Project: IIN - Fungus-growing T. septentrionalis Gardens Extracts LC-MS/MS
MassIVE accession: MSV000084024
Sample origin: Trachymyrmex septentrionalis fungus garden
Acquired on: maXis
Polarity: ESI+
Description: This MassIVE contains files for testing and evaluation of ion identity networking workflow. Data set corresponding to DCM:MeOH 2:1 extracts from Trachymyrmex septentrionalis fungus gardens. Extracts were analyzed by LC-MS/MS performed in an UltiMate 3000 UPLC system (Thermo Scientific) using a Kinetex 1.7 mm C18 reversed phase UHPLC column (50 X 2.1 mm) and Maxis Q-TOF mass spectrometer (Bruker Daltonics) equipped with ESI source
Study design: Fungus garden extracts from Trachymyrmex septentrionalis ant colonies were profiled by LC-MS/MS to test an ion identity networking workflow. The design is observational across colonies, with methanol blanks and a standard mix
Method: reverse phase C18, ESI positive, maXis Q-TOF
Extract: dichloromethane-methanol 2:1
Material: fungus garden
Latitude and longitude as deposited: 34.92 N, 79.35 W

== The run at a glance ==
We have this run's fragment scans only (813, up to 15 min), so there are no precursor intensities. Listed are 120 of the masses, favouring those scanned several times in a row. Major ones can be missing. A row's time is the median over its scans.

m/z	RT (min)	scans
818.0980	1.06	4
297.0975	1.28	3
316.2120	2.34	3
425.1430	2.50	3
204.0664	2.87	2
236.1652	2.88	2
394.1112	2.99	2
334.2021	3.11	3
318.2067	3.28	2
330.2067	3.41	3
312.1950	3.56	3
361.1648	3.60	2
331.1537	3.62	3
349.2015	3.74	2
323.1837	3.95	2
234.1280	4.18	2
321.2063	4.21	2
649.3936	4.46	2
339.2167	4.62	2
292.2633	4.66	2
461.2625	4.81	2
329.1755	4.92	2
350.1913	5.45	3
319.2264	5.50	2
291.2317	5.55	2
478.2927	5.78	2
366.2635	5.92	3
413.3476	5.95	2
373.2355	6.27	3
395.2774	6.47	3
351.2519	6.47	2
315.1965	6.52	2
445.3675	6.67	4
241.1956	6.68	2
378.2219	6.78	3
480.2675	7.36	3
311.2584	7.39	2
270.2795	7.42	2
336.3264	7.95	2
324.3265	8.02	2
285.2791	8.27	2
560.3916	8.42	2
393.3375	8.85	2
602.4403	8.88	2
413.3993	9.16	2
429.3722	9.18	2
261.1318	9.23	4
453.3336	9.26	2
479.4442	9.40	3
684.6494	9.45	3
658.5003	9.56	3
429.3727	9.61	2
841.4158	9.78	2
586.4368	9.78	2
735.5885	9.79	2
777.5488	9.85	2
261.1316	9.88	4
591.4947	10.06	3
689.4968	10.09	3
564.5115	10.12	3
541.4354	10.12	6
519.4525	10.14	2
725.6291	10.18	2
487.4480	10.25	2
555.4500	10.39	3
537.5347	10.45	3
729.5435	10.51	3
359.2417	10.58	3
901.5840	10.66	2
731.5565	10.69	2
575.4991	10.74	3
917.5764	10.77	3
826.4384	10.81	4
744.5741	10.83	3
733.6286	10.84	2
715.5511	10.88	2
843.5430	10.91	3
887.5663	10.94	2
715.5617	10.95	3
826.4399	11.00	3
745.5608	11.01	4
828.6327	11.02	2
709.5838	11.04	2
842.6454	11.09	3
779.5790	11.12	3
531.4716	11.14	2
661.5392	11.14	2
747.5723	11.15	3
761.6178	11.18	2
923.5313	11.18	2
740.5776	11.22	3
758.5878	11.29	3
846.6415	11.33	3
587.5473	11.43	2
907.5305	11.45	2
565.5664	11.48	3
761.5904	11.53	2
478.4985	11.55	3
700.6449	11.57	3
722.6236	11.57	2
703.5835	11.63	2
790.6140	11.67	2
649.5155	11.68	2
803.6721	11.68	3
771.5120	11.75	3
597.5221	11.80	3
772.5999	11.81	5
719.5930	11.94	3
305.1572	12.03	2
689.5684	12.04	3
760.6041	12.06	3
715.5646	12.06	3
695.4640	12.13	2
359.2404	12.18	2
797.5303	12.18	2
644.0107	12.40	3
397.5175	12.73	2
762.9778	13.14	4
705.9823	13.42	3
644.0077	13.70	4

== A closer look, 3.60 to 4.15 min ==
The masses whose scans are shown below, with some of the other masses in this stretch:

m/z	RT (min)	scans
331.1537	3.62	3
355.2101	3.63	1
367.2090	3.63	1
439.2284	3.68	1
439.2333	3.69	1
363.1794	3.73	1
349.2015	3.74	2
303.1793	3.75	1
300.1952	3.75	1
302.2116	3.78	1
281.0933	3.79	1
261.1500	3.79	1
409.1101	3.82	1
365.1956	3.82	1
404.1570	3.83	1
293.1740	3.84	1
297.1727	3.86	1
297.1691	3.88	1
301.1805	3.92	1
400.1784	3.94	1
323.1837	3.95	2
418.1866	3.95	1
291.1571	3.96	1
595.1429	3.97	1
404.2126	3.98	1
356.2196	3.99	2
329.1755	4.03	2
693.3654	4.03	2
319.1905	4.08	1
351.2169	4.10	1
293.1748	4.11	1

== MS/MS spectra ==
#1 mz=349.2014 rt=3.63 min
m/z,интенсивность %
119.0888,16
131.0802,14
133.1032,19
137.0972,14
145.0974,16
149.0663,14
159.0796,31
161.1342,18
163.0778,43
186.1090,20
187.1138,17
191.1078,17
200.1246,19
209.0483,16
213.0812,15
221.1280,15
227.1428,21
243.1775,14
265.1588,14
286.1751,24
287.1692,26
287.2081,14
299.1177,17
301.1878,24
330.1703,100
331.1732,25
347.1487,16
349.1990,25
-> Low-mass fragments fit 137.0972 C9H13O+, 131.0802 C5H11N2O2+.

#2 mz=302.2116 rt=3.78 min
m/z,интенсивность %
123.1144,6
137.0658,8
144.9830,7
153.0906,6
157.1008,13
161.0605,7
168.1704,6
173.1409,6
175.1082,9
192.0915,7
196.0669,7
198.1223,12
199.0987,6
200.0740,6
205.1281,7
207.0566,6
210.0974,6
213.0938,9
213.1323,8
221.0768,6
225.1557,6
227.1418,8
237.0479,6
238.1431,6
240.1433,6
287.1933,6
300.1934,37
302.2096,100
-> Ion formula probably C19H28NO2+.

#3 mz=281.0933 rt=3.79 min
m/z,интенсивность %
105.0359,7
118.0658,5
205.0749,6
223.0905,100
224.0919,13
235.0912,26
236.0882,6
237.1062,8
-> Ranked ion formulas (unconfirmed): C13H17N2O3S+, score 0.30.

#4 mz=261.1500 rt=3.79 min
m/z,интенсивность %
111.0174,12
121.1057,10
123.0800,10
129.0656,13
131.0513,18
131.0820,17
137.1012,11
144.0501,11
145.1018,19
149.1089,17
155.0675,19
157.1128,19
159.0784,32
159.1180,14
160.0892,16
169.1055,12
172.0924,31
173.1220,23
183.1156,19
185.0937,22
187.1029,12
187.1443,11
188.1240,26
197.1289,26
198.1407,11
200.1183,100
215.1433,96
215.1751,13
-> Mass differences fit CH2O2 to 215.1433. Low-mass fragments fit 145.1018 C11H13+.

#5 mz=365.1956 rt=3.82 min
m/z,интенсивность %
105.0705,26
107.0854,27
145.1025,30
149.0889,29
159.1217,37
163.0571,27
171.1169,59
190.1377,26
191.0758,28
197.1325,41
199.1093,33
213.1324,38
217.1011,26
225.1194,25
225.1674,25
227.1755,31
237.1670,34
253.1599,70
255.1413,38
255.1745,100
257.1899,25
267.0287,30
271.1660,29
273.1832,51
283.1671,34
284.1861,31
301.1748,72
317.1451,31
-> Likely formula C20H28O6 ([M+H]+, ion C20H29O6+).

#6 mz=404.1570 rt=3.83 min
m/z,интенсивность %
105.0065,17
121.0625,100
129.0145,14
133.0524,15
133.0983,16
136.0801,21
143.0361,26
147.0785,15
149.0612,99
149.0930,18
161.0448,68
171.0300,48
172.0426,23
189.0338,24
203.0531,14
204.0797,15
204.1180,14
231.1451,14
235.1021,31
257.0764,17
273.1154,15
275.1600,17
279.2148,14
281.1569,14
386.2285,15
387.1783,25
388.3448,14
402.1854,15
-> No annotation.

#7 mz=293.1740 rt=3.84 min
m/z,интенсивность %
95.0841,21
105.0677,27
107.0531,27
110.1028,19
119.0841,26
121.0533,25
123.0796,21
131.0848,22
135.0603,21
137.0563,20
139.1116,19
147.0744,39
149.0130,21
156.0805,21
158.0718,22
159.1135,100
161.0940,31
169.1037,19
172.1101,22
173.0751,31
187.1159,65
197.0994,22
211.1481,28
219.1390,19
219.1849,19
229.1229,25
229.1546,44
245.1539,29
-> Likely formula C17H24O4 ([M+H]+, ion C17H25O4+). Much of the strong signal is not assigned to this ion.

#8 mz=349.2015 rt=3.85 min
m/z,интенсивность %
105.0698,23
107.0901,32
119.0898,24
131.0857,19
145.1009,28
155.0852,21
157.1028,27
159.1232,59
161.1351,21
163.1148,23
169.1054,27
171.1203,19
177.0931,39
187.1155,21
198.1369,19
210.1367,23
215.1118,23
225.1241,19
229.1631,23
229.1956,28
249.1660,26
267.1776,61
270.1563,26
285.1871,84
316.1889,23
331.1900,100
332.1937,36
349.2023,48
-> Likely formula C20H28O5 ([M+H]+, ion C20H29O5+). Much of the strong signal is not assigned to this ion.

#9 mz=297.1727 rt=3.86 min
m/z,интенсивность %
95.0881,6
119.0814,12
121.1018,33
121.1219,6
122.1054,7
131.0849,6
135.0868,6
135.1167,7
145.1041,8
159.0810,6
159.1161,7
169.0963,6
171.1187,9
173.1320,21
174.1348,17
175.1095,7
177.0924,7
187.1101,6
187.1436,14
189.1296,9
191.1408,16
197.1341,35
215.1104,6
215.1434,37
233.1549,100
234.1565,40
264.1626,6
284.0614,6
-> Low-mass fragments fit 135.1167 C10H15+, 121.1018 C9H13+.

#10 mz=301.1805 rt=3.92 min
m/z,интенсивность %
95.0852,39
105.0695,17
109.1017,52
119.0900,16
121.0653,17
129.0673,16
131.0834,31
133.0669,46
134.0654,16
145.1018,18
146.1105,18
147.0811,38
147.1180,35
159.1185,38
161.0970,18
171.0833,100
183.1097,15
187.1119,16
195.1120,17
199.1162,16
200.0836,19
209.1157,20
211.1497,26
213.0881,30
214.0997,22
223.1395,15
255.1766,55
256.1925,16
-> Ion formula probably C19H25O3+. Much of the strong signal is not assigned to this ion.

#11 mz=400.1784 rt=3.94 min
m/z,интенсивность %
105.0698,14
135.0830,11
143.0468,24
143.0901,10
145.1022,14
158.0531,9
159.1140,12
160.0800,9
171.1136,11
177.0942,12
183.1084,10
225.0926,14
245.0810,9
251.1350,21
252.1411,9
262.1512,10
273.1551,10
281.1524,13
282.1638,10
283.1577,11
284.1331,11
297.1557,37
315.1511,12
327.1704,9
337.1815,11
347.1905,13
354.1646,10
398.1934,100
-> Ion formula probably C22H26NO6+. This ion alone may not settle the call. Much of the strong signal is not assigned to this ion.

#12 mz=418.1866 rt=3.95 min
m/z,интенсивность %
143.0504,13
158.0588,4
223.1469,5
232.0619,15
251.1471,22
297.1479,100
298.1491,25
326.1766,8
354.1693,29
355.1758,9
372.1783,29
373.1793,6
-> Likely formula C22H27NO7 ([M+H]+, ion C22H28NO7+).
Peak formulas, by exact mass:
- 143.0504 C10H7O+
- 158.0588 C10H8NO+
- 223.1469 C17H19+
- 232.0619 C12H10NO4+
- 297.1479 C19H21O3+
- 326.1766 C20H24NO3+ (C2H4O4 lost)
- 354.1693 C21H24NO4+ (CH2O2 + H2O lost)
- 372.1783 C21H26NO5+ (CH2O2 lost)

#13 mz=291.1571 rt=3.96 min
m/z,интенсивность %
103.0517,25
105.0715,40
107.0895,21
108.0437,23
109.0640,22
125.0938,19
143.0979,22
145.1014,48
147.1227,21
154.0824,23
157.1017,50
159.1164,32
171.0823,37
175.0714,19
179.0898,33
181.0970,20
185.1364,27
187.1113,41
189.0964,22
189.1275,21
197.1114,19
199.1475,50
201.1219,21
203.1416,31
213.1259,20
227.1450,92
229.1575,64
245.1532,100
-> Composition C17H23O4+; not identified further.

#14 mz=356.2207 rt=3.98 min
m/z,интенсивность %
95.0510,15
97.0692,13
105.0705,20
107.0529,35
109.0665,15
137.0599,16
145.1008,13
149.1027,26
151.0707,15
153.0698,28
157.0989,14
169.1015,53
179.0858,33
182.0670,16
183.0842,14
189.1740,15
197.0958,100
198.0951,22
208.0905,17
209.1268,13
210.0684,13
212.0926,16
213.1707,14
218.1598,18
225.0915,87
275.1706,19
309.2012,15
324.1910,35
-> Ion formula probably C22H30NO3+. Much of the strong signal is not assigned to this ion.

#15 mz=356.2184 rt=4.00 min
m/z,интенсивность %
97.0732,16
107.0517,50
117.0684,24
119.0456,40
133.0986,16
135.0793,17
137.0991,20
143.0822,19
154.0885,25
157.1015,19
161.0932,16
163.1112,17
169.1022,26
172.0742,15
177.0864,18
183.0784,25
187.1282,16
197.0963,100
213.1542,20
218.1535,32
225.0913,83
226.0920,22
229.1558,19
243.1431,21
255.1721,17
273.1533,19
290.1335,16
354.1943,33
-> Ion formula probably C22H30NO3+. This scan alone may not settle the call. Much of the strong signal is not assigned to this ion.

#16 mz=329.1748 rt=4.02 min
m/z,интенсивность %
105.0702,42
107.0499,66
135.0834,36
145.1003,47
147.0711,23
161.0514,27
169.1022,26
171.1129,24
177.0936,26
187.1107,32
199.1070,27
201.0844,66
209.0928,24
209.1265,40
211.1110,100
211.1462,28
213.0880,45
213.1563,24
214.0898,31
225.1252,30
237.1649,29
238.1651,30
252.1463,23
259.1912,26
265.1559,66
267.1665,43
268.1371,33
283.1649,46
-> Composition C20H25O4+; not identified further. Much of the strong signal is not assigned to this ion.

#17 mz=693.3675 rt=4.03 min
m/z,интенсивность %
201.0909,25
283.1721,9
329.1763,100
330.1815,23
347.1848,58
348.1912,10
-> Ion formula probably C40H53O10+.
Peak formulas, by exact mass:
- 201.0909 C13H13O2+
- 329.1763 C20H25O4+
- 347.1848 C20H27O5+

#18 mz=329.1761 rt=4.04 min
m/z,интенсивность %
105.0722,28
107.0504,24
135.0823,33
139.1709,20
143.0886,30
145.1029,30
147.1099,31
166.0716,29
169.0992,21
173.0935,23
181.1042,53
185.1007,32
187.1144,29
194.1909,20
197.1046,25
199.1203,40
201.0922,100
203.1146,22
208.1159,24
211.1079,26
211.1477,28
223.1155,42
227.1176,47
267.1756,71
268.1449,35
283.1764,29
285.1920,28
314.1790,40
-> Composition C20H25O4+; not identified further. This scan alone may not settle the call. Much of the strong signal is not assigned to this ion.

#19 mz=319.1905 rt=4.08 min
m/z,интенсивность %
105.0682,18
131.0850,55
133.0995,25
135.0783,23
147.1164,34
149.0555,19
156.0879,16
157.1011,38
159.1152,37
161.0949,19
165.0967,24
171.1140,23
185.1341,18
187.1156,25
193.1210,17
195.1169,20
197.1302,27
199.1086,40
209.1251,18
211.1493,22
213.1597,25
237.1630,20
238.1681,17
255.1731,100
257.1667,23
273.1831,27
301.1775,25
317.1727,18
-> Composition C19H27O4+; not identified further. Much of the strong signal is not assigned to this ion.

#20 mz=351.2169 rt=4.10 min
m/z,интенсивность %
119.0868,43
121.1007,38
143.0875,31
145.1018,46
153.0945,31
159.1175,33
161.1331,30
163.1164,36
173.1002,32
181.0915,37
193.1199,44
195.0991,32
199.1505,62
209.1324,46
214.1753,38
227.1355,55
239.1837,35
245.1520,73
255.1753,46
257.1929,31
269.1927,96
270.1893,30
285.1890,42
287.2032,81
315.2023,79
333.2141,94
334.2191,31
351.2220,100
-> Mass differences fit CH2O2 + H2O to 287.2032. Low-mass fragments fit 161.1331 C12H17+, 159.1175 C12H15+, 145.1018 C11H13+.

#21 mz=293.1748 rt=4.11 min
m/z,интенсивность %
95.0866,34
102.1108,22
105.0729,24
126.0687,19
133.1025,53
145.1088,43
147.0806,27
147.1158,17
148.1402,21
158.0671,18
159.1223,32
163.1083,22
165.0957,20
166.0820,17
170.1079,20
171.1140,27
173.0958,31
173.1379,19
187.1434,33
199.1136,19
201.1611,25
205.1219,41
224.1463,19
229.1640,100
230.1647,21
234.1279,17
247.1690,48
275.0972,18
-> Likely formula C17H24O4 ([M+H]+, ion C17H25O4+). Much of the strong signal is not assigned to this ion.

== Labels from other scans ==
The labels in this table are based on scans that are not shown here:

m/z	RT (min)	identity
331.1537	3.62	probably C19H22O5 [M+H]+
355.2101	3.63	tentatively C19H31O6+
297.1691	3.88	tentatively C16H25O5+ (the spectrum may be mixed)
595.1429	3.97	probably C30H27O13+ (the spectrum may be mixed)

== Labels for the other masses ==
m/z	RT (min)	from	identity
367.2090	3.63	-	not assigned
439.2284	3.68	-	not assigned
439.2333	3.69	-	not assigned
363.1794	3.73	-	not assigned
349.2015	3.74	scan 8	probably C20H28O5 [M+H]+ (the spectrum may be mixed)
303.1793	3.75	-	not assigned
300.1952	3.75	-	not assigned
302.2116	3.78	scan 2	tentatively C19H28NO2+
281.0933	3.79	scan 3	not assigned
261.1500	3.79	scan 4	not assigned
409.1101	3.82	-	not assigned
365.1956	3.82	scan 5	probably C20H28O6 [M+H]+
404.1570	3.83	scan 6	not assigned
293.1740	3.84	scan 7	probably C17H24O4 [M+H]+ (the spectrum may be mixed)
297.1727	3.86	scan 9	not assigned
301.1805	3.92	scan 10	tentatively C19H25O3+ (the spectrum may be mixed)
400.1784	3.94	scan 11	tentatively C22H26NO6+ (the spectrum may be mixed)
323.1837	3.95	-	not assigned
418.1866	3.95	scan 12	probably C22H27NO7 [M+H]+
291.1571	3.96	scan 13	probably C17H23O4+
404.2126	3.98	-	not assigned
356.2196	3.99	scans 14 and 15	tentatively C22H30NO3+ (the spectrum may be mixed)
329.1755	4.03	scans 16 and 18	probably C20H25O4+ (the spectrum may be mixed)
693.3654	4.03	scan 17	tentatively C40H53O10+
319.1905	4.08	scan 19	probably C19H27O4+ (the spectrum may be mixed)
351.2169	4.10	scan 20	not assigned
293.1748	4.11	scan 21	probably C17H24O4 [M+H]+ (the spectrum may be mixed)